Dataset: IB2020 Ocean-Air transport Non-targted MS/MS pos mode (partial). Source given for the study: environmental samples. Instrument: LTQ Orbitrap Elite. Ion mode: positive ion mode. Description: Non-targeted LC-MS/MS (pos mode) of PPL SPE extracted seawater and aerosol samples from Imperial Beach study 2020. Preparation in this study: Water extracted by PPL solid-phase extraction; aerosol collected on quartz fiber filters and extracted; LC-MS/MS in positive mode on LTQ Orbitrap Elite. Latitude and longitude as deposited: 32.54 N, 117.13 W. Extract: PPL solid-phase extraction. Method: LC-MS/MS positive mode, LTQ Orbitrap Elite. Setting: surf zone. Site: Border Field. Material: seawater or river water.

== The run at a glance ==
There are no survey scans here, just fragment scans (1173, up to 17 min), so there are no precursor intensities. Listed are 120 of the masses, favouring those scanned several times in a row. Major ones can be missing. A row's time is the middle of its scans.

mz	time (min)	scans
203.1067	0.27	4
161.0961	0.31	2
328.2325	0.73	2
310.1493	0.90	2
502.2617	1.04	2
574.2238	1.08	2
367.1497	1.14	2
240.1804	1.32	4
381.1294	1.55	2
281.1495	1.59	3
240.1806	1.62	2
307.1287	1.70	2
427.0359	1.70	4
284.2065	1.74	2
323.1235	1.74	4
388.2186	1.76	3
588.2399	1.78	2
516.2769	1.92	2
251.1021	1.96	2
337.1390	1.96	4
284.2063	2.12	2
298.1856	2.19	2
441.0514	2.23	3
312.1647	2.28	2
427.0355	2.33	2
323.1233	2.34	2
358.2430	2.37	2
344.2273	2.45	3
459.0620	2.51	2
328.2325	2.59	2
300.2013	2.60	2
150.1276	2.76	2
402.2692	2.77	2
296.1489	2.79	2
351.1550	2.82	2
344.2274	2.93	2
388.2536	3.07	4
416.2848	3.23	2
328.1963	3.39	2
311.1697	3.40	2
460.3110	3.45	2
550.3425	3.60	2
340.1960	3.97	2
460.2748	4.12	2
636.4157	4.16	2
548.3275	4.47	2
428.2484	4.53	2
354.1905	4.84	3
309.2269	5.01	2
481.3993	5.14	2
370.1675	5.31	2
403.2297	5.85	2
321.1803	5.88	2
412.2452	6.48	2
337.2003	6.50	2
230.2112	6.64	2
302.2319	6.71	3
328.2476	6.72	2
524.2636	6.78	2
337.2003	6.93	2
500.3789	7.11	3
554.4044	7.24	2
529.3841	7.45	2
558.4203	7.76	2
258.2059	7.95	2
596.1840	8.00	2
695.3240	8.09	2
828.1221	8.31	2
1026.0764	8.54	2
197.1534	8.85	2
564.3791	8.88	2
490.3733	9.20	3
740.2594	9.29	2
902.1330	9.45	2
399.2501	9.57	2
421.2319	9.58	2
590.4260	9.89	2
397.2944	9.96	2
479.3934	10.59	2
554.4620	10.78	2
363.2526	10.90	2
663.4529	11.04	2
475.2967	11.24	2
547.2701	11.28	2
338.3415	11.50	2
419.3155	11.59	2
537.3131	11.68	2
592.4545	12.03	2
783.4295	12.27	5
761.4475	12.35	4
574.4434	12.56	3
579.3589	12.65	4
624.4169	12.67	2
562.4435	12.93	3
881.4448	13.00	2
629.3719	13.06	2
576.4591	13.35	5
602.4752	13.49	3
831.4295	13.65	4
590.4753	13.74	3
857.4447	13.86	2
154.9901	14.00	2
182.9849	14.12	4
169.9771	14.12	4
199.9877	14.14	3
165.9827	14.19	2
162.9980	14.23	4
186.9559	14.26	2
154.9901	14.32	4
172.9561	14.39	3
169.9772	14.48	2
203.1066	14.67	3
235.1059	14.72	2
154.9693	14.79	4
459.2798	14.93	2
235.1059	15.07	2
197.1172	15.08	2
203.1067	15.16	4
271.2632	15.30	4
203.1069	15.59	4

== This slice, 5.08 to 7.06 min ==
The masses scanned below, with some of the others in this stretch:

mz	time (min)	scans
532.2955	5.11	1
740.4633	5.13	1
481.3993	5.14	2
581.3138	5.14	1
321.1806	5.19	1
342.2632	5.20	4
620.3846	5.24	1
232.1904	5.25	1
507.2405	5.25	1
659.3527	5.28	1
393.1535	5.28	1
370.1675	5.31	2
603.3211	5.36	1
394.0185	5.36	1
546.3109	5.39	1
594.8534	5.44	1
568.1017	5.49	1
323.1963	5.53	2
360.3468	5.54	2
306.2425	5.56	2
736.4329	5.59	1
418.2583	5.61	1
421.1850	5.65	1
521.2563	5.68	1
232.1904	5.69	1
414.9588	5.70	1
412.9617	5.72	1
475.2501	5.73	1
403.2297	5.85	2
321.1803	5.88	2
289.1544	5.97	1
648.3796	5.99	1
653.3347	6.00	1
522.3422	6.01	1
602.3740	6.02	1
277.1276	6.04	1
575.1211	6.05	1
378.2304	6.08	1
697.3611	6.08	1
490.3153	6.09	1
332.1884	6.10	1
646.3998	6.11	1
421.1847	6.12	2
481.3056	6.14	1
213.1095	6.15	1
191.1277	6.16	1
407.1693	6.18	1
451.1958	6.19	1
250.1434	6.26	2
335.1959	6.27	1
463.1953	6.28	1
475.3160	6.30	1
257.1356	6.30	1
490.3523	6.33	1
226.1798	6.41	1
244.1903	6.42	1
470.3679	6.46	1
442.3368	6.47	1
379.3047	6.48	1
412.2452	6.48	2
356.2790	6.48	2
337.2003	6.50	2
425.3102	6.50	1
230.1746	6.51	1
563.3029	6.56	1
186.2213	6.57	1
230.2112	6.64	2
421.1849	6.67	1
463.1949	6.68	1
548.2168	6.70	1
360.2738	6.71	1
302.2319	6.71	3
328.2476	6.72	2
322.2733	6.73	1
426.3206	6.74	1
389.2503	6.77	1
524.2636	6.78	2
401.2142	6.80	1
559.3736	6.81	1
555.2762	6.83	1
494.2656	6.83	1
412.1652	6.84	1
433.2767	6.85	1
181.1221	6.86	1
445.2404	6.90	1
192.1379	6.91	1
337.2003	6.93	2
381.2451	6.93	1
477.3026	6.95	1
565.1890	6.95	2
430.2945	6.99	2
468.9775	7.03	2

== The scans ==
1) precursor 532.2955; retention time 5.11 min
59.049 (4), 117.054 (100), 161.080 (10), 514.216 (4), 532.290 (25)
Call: Tentatively COC(=O)COCCOCCOCCOCCOCCOCCOCCOCCOCC(=O)OC or a related isomer (C22H42O13, [M+NH4]+). Likely class: Carboxylic acids and derivatives. A better scan would help confirm this.
Peak assignments: 532.290: C22H46NO13+ precursor; 161.080: C7H13O4+; 117.054: C5H9O3+; 59.049: C3H7O+
Candidates for C22H42O13 [M+NH4]+, with the chance of each: COC(=O)COCCOCCOCCOCCOCCOCCOCCOCCOCC(=O)OC: 38%; O=C(O)CCOCCOCCOCCOCCOCCOCCOCCOCCOCCC(=O)O: 23%; something else: 39%

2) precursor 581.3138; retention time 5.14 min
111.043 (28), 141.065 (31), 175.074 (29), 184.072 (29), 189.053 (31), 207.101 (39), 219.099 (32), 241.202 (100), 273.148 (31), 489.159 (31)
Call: By mass alone: 141.065 C6H9N2O2+, 111.043 C6H7O2+.

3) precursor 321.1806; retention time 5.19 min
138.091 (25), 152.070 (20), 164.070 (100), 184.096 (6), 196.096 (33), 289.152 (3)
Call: The ion is C17H25N2O4+. A better scan would help confirm this.
Peak assignments: 196.096: C10H14NO3+; 184.096: C9H14NO3+; 164.070: C9H10NO2+; 152.070: C8H10NO2+; 138.091: C8H12NO+

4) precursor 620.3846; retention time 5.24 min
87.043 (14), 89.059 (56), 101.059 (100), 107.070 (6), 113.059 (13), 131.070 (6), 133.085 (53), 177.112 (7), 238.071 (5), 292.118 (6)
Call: Tentatively CCOC(=O)CCOCCOCCOCCOCCOCCOCCOCCOCCOCCOCCOCCO (C27H54O14, [M+NH4]+).
Peak assignments: 177.112: C8H17O4+; 133.085: C6H13O3+; 131.070: C6H11O3+; 113.059: C6H9O2+; 107.070: C4H11O3+; 101.059: C5H9O2+; 89.059: C4H9O2+; 87.043: C4H7O2+
Candidates for C27H54O14 [M+NH4]+, with the chance of each: CCOC(=O)CCOCCOCCOCCOCCOCCOCCOCCOCCOCCOCCOCCO: 51%; CCC(=O)OCCOCCOCCOCCOCCOCCOCCOCCOCCOCCOCCOCCO (in silico): 3%; something else: 46%

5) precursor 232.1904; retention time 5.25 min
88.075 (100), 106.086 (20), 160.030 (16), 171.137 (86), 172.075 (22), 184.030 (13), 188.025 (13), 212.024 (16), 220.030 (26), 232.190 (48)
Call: Ion C12H26NO3+, likely [M+H]+ of C12H25NO3; structure open. A better scan would help confirm this.
Peak assignments: 232.190: C12H26NO3+ precursor; 171.137: C10H19O2+; 106.086: C4H12NO2+; 88.075: C4H10NO+
Candidates for C12H25NO3 [M+H]+, with the chance of each: N,N-bis(2-hydroxyethyl)octanamide, CCCCCCCC(=O)N(CCO)CCO: 35%; something else: 65%

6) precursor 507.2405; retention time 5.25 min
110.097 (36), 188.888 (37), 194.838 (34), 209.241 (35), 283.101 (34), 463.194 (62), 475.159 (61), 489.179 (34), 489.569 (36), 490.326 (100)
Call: The ion is C21H40NaO12+. Another ion of the same compound would help confirm this.

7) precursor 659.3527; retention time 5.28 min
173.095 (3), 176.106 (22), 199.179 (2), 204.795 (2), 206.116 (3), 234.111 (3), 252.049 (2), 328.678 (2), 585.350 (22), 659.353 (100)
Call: Mass differences fit C2H2O3 to 585.350.

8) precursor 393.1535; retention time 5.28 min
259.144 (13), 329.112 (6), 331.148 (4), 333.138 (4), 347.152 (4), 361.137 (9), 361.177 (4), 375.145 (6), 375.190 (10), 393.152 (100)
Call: The ion is C20H25O8+. A better scan would help confirm this.

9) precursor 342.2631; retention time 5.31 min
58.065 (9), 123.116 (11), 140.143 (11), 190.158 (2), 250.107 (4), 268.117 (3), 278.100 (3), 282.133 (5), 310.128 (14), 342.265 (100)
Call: By mass alone: 140.143 C9H18N+, 123.116 C9H15+, 58.065 C3H8N+.

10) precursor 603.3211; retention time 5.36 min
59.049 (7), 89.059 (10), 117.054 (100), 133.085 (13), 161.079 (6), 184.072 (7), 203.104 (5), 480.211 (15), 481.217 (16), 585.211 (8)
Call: Ion C26H51O15+, likely [M+H]+ of C26H50O15; structure open. Likely class: Carboxylic acids and derivatives.
Peak assignments: 133.085: C6H13O3+; 117.054: C5H9O3+; 89.059: C4H9O2+; 59.049: C3H7O+
Candidates for C26H50O15 [M+H]+, with the chance of each: O=C(O)CCOCCOCCOCCOCCOCCOCCOCCOCCOCCOCCOCCC(=O)O: 48%; COC(=O)COCCOCCOCCOCCOCCOCCOCCOCCOCCOCCOCCC(=O)O: 3%; something else: 49%

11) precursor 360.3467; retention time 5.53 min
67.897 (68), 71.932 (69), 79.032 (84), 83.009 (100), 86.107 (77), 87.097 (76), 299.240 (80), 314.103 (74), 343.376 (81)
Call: Ion formula probably C21H46NO3+.

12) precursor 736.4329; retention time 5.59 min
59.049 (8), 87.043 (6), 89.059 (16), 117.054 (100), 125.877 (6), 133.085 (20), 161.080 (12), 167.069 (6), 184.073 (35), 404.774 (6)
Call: By mass alone: 167.069 C9H11O3+, 161.080 C7H13O4+, 133.085 C6H13O3+, 117.054 C5H9O3+, 89.059 C4H9O2+, 87.043 C4H7O2+, 59.049 C3H7O+.

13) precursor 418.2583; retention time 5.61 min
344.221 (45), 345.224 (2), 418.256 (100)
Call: Ion formula probably C24H36NO5+.
Peak assignments: 418.256: C24H36NO5+ precursor; 344.221: C21H30NO3+

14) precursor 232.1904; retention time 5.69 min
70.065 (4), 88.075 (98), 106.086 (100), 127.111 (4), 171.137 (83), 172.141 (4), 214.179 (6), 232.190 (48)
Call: Likely N,N-bis(2-hydroxyethyl)octanamide, CCCCCCCC(=O)N(CCO)CCO (C12H25NO3, [M+H]+). Likely class: Fatty Acyls.
Peak assignments: 232.190: C12H26NO3+ precursor; 214.179: C12H24NO2+; 171.137: C10H19O2+; 127.111: C8H15O+; 106.086: C4H12NO2+; 88.075: C4H10NO+; 70.065: C4H8N+
Candidates for C12H25NO3 [M+H]+, with the chance of each: N,N-bis(2-hydroxyethyl)octanamide, CCCCCCCC(=O)N(CCO)CCO: 78%; something else: 22%

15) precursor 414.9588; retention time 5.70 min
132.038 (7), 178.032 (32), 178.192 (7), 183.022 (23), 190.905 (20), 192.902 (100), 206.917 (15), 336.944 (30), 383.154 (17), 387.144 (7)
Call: Likely inorganic or metal-containing ion. A better scan would help confirm this.

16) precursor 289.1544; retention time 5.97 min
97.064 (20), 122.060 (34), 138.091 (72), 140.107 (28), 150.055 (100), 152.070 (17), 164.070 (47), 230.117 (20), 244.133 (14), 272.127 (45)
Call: The ion is C16H21N2O3+.
Peak assignments: 272.127: C16H18NO3+; 244.133: C15H18NO2+; 230.117: C14H16NO2+; 164.070: C9H10NO2+; 152.070: C8H10NO2+; 150.055: C8H8NO2+; 140.107: C8H14NO+; 138.091: C8H12NO+; 122.060: C7H8NO+; 97.064: C6H9O+

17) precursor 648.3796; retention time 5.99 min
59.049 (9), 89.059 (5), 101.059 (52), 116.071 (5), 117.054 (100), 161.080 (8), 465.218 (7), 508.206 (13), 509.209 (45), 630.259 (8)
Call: Ion C28H58NO15+, likely [M+NH4]+ of C28H54O15; structure open. Likely class: Carboxylic acids and derivatives.
Peak assignments: 161.080: C7H13O4+; 117.054: C5H9O3+; 101.059: C5H9O2+; 89.059: C4H9O2+; 59.049: C3H7O+
Candidates for C28H54O15 [M+NH4]+, with the chance of each: CCOC(=O)CCOCCOCCOCCOCCOCCOCCOCCOCCOCCOCCOCC(=O)OC: 15%; CCC(=O)OCCOCCOCCOCCOCCOCCOCCOCCOCCOCCOCCOCC(=O)OC (in silico): 6%; COC(=O)CCOCCOCCOCCOCCOCCOCCOCCOCCOCCOCCOCCOC(C)=O: 4%; something else: 75%

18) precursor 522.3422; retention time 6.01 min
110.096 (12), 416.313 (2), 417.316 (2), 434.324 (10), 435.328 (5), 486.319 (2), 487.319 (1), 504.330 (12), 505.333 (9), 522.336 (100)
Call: Formula candidates: C29H48NO7+ 0.93. Under C29H48NO7+: assigned ions: 504.330 C29H46NO6+, 486.319 C29H44NO5+, 434.324 C26H44NO4+, 416.313 C26H42NO3+, 110.096 C7H12N+. Mass differences fit H2O to 504.330, 2 H2O to 486.319.

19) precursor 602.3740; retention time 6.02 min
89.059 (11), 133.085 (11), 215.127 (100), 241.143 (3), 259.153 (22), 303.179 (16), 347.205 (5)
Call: Ion C27H56NO13+, likely [M+NH4]+ of C27H52O13; structure open.
Peak assignments: 303.179: C15H27O6+; 259.153: C13H23O5+; 215.127: C11H19O4+; 133.085: C6H13O3+; 89.059: C4H9O2+
Candidates for C27H52O13 [M+NH4]+, with the chance of each: O=C(O)CCCCCCCC(=O)OCCOCCOCCOCCOCCOCCOCCOCCOCCO (in silico): 15%; O=C(CCCCCCCC(=O)OCCOCCOCCOCCOCCO)OCCOCCOCCOCCO (in silico): 7%; something else: 78%

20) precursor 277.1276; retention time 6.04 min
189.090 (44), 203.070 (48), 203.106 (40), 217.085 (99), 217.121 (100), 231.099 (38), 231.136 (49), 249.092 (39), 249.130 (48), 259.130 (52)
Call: Ion formula probably C12H21O7+. A better scan would help confirm this.

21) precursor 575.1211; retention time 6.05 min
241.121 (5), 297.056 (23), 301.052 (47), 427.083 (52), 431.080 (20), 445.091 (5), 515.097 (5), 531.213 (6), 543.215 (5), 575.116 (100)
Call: Ion C21H28NaO17+, likely [M+Na]+ of C21H28O17; structure open.
Peak assignments: 575.116: C21H28NaO17+ precursor; 515.097: C19H24NaO15+; 431.080: C17H19O13+; 427.083: C16H20NaO12+; 301.052: C10H14NaO9+; 297.056: C11H14NaO8+; 241.121: C16H17O2+

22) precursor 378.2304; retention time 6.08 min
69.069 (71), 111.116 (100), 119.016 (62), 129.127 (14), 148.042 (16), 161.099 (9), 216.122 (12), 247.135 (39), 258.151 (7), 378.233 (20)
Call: Ion formula probably C18H36NO5S+.
Peak assignments: 378.233: C18H36NO5S+ precursor; 258.151: C13H24NO2S+; 247.135: C12H23O3S+; 216.122: C10H18NO4+; 161.099: C8H17OS+; 148.042: C5H10NO2S+; 129.127: C8H17O+; 119.016: C4H7O2S+; 111.116: C8H15+; 69.069: C5H9+

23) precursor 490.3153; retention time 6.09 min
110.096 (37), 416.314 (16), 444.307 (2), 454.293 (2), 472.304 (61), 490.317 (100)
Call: The ion is C28H44NO6+.
Peak assignments: 490.317: C28H44NO6+ precursor; 472.304: C28H42NO5+; 416.314: C26H42NO3+; 110.096: C7H12N+
Candidates for C28H43NO6 [M+H]+, with the chance of each: Borrelidin, CC1CC(C)CC(C)C(O)C(C#N)=CC=CCC(C2CCCC2C(=O)O)OC(=O)CC(O)C(C)C1: 14%; something else: 86%

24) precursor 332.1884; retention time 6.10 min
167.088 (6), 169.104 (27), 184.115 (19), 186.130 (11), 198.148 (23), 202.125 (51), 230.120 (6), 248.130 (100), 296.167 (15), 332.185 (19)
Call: Ion C16H30NO4S+, likely [M+H]+ of C16H29NO4S; structure open.
Peak assignments: 332.185: C16H30NO4S+ precursor; 296.167: C16H26NO2S+; 248.130: C11H22NO3S+; 230.120: C11H20NO2S+; 202.125: C10H20NOS+; 198.148: C11H20NO2+; 186.130: C10H20NS+; 184.115: C10H18NS+; 169.104: C10H17S+; 167.088: C10H15S+

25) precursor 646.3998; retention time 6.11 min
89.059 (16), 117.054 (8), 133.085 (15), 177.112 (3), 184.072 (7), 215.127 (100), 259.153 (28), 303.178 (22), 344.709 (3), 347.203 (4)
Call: Ion C29H60NO14+, likely [M+NH4]+ of C29H56O14; structure open.
Peak assignments: 303.178: C15H27O6+; 259.153: C13H23O5+; 215.127: C11H19O4+; 133.085: C6H13O3+; 117.054: C5H9O3+; 89.059: C4H9O2+
Candidates for C29H56O14 [M+NH4]+, with the chance of each: O=C(O)CCCCCCCC(=O)OCCOCCOCCOCCOCCOCCOCCOCCOCCOCCO (in silico): 16%; something else: 84%

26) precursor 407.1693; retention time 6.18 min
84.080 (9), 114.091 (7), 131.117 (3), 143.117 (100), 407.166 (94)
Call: Formula only (level 4): C22H25ClF2N2O, [M+H]+.
Peak assignments: 407.166: C22H26ClF2N2O+ precursor; 143.117: C7H15N2O+; 114.091: C6H12NO+; 84.080: C5H10N+

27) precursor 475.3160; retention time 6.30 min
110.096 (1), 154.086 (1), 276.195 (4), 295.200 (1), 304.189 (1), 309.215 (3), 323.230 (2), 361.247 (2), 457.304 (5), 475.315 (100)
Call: Ion formula probably C27H43N2O5+.
Peak assignments: 475.315: C27H43N2O5+ precursor; 457.304: C27H41N2O4+; 361.247: C21H33N2O3+; 309.215: C17H29N2O3+; 304.189: C18H26NO3+; 295.200: C16H27N2O3+; 276.195: C17H26NO2+; 154.086: C8H12NO2+; 110.096: C7H12N+

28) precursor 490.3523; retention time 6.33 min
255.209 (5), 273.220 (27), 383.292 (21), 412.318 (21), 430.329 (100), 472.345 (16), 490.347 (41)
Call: The ion is C29H48NO5+. Likely class: Steroids and steroid derivatives.
Peak assignments: 490.347: C29H48NO5+ precursor; 430.329: C27H44NO3+; 412.318: C27H42NO2+; 383.292: C26H39O2+; 273.220: C19H29O+; 255.209: C19H27+

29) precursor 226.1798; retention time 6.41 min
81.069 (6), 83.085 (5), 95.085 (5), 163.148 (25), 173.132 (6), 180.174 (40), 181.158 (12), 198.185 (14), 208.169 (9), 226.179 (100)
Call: The ion is C13H24NO2+.
Peak assignments: 226.179: C13H24NO2+ precursor; 208.169: C13H22NO+; 198.185: C12H24NO+; 181.158: C12H21O+; 180.174: C12H22N+; 173.132: C13H17+; 163.148: C12H19+; 95.085: C7H11+; 83.085: C6H11+; 81.069: C6H9+

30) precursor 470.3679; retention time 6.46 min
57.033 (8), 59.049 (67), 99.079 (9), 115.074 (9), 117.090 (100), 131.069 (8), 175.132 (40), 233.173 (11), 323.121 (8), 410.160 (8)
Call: Ion C23H52NO8+, likely [M+NH4]+ of C23H48O8; structure open. Likely class: Organooxygen compounds.
Peak assignments: 233.173: C12H25O4+; 175.132: C9H19O3+; 131.069: C6H11O3+; 117.090: C6H13O2+; 115.074: C6H11O2+; 99.079: C6H11O+; 59.049: C3H7O+; 57.033: C3H5O+
Candidates for C23H48O8 [M+NH4]+, with the chance of each: CCOCC(C)OCC(C)OCC(C)OCC(C)OCC(C)OCC(C)OCC(C)O: 18%; CCOC(C)COC(C)COC(C)COC(C)COC(C)COC(C)COC(C)CO: 18%; something else: 64%

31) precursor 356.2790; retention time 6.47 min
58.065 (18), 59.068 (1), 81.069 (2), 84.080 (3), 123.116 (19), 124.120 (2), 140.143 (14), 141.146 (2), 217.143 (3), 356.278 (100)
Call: The ion is C20H38NO4+. Likely class: Fatty Acyls.
Peak assignments: 356.278: C20H38NO4+ precursor; 217.143: C11H21O4+; 140.143: C9H18N+; 123.116: C9H15+; 84.080: C5H10N+; 81.069: C6H9+; 58.065: C3H8N+

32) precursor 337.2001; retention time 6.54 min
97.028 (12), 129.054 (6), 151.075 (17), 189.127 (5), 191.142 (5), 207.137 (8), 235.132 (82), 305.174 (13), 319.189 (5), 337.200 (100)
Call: The ion is C19H29O5+.
Peak assignments: 337.200: C19H29O5+ precursor; 319.189: C19H27O4+; 305.174: C18H25O4+; 235.132: C14H19O3+; 207.137: C13H19O2+; 191.142: C13H19O+; 189.127: C13H17O+; 151.075: C9H11O2+; 129.054: C6H9O3+; 97.028: C5H5O2+

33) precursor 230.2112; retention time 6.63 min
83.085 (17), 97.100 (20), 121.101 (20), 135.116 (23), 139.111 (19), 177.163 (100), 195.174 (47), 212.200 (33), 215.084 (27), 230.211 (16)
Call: The ion is C13H28NO2+.
Peak assignments: 230.211: C13H28NO2+ precursor; 212.200: C13H26NO+; 195.174: C13H23O+; 177.163: C13H21+; 135.116: C10H15+; 121.101: C9H13+; 97.100: C7H13+; 83.085: C6H11+

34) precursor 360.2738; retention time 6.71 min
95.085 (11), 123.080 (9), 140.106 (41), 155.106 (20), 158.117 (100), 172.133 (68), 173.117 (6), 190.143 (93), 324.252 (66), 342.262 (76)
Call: Ion C19H38NO5+, likely [M+H]+ of C19H37NO5; structure open.
Peak assignments: 342.262: C19H36NO4+; 324.252: C19H34NO3+; 190.143: C9H20NO3+; 173.117: C9H17O3+; 172.133: C9H18NO2+; 158.117: C8H16NO2+; 155.106: C9H15O2+; 140.106: C8H14NO+; 123.080: C8H11O+; 95.085: C7H11+

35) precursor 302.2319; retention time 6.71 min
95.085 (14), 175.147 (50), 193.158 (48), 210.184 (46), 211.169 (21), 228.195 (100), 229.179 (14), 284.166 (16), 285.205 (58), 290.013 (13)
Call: The ion is C16H32NO4+.
Peak assignments: 285.205: C16H29O4+; 229.179: C13H25O3+; 228.195: C13H26NO2+; 211.169: C13H23O2+; 210.184: C13H24NO+; 193.158: C13H21O+; 175.147: C13H19+; 95.085: C7H11+

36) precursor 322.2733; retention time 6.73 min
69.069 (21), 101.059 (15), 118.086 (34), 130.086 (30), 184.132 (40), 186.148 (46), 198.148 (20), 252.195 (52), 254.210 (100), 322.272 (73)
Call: The ion is C20H36NO2+.
Peak assignments: 322.272: C20H36NO2+ precursor; 254.210: C15H28NO2+; 252.195: C15H26NO2+; 198.148: C11H20NO2+; 186.148: C10H20NO2+; 184.132: C10H18NO2+; 130.086: C6H12NO2+; 118.086: C5H12NO2+; 101.059: C5H9O2+; 69.069: C5H9+

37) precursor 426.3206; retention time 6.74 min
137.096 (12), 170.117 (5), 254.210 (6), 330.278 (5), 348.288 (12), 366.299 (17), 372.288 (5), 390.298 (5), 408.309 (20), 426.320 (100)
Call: Ion C24H44NO5+, likely [M+H]+ of C24H43NO5; structure open.
Peak assignments: 426.320: C24H44NO5+ precursor; 408.309: C24H42NO4+; 390.298: C24H40NO3+; 372.288: C24H38NO2+; 366.299: C22H40NO3+; 348.288: C22H38NO2+; 330.278: C22H36NO+; 254.210: C15H28NO2+; 170.117: C9H16NO2+; 137.096: C9H13O+

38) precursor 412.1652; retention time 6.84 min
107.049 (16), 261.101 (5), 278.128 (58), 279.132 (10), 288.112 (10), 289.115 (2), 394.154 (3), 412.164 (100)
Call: Neutral formula C25H21N3O3 ([M+H]+); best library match Coelenteramide, SMILES OC(Cc1ccc(O)cc1)=Nc1ncc(-c2ccc(O)cc2)nc1Cc1ccccc1. Belongs to Benzenoids / Benzene and substituted derivatives.
Peak assignments: 412.164: C25H22N3O3+ precursor; 394.154: C25H20N3O2+; 288.112: C18H14N3O+; 278.128: C17H16N3O+; 261.101: C17H13N2O+; 107.049: C7H7O+ hydroxybenzyl

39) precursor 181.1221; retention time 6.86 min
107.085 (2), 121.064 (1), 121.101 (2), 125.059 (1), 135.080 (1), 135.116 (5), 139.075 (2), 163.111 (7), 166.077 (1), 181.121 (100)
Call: C11H16O2, [M+H]+: Dihydroactinidiolide or an isomer (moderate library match). CC1(C)CCCC2(C)OC(=O)C=C12. Belongs to Organoheterocyclic compounds > Benzofurans.
Peak assignments: 181.121: C11H17O2+ precursor; 163.111: C11H15O+; 139.075: C8H11O2+; 135.116: C10H15+; 125.059: C7H9O2+; 121.101: C9H13+; 107.085: C8H11+

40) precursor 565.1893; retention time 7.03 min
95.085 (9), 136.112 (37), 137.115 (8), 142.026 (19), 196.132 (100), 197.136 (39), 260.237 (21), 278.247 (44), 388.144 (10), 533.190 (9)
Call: By mass alone: 136.112 C9H14N+, 95.085 C7H11+.

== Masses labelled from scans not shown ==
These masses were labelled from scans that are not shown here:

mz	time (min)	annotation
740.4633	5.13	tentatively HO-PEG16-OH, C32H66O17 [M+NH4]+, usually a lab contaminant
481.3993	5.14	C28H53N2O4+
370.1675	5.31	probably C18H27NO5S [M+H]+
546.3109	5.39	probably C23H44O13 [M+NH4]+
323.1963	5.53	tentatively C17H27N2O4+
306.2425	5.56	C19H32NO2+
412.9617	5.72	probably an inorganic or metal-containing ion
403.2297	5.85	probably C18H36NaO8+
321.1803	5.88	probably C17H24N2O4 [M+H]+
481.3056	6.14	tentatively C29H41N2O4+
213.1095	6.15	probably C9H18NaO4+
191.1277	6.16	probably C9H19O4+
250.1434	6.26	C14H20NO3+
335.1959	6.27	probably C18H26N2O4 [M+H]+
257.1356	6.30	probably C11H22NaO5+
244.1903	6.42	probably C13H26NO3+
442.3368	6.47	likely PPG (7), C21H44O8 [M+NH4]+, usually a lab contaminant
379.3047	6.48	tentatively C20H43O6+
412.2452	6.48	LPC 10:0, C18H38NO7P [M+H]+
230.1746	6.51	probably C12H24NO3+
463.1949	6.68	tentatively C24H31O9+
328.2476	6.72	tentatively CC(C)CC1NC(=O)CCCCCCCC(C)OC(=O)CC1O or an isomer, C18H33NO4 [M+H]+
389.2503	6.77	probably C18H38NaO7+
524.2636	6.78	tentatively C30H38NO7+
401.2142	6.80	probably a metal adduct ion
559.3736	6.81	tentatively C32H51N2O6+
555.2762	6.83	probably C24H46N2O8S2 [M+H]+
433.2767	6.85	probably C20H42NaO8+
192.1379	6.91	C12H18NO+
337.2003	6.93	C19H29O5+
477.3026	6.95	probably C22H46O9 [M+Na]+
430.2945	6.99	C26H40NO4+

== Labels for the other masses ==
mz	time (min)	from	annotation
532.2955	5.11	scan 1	tentatively COC(=O)COCCOCCOCCOCCOCCOCCOCCOCCOCC(=O)OC or an isomer, C22H42O13 [M+NH4]+, usually a lab contaminant
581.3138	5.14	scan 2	unassigned
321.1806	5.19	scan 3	probably C17H25N2O4+
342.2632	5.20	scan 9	unassigned
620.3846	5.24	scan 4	tentatively CCOC(=O)CCOCCOCCOCCOCCOCCOCCOCCOCCOCCOCCOCCO, C27H54O14 [M+NH4]+, usually a lab contaminant
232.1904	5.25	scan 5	probably C12H25NO3 [M+H]+
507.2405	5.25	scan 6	probably C21H40NaO12+
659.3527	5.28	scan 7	unassigned
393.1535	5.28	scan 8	probably C20H25O8+
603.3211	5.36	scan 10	probably C26H50O15 [M+H]+
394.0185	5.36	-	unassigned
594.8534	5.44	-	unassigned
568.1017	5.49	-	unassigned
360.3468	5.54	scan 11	tentatively C21H46NO3+
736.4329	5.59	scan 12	unassigned
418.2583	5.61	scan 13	tentatively C24H36NO5+
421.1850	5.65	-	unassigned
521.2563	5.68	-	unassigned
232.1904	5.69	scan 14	likely N,N-bis(2-hydroxyethyl)octanamide, C12H25NO3 [M+H]+, usually a lab contaminant
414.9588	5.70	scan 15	probably an inorganic or metal-containing ion
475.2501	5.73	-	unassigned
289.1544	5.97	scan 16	C16H21N2O3+
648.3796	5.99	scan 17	probably C28H54O15 [M+NH4]+
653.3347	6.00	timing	probably [M+Na]+ of the molecule that gives 648.3796 (C28H54O15)
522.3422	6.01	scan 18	unassigned
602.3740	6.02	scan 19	probably C27H52O13 [M+NH4]+
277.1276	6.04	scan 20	tentatively C12H21O7+
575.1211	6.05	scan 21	probably C21H28O17 [M+Na]+
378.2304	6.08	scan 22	tentatively C18H36NO5S+
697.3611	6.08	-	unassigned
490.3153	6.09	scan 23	C28H44NO6+
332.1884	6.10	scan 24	probably C16H29NO4S [M+H]+
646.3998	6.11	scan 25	probably C29H56O14 [M+NH4]+
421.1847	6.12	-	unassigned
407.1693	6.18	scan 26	probably C22H25ClF2N2O [M+H]+
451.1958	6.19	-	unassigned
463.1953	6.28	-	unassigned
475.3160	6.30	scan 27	tentatively C27H43N2O5+
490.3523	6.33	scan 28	C29H48NO5+
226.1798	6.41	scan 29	C13H24NO2+
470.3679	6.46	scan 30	probably C23H48O8 [M+NH4]+
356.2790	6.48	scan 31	C20H38NO4+
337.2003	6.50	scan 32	C19H29O5+
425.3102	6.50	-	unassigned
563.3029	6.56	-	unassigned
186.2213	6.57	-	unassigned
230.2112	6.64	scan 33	C13H28NO2+
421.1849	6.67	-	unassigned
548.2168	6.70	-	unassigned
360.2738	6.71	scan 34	probably C19H37NO5 [M+H]+
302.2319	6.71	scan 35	C16H32NO4+
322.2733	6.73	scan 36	C20H36NO2+
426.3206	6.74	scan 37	probably C24H43NO5 [M+H]+
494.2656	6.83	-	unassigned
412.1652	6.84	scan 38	putatively Coelenteramide, C25H21N3O3 [M+H]+
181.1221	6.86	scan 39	tentatively Dihydroactinidiolide or an isomer, C11H16O2 [M+H]+
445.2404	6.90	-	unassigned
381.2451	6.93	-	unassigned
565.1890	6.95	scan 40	unassigned
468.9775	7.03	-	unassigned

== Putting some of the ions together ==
- At 5.99 min, 2 masses probably come from one molecule, C28H54O15: 648.3796 [M+NH4]+ and 653.3347 [M+Na]+.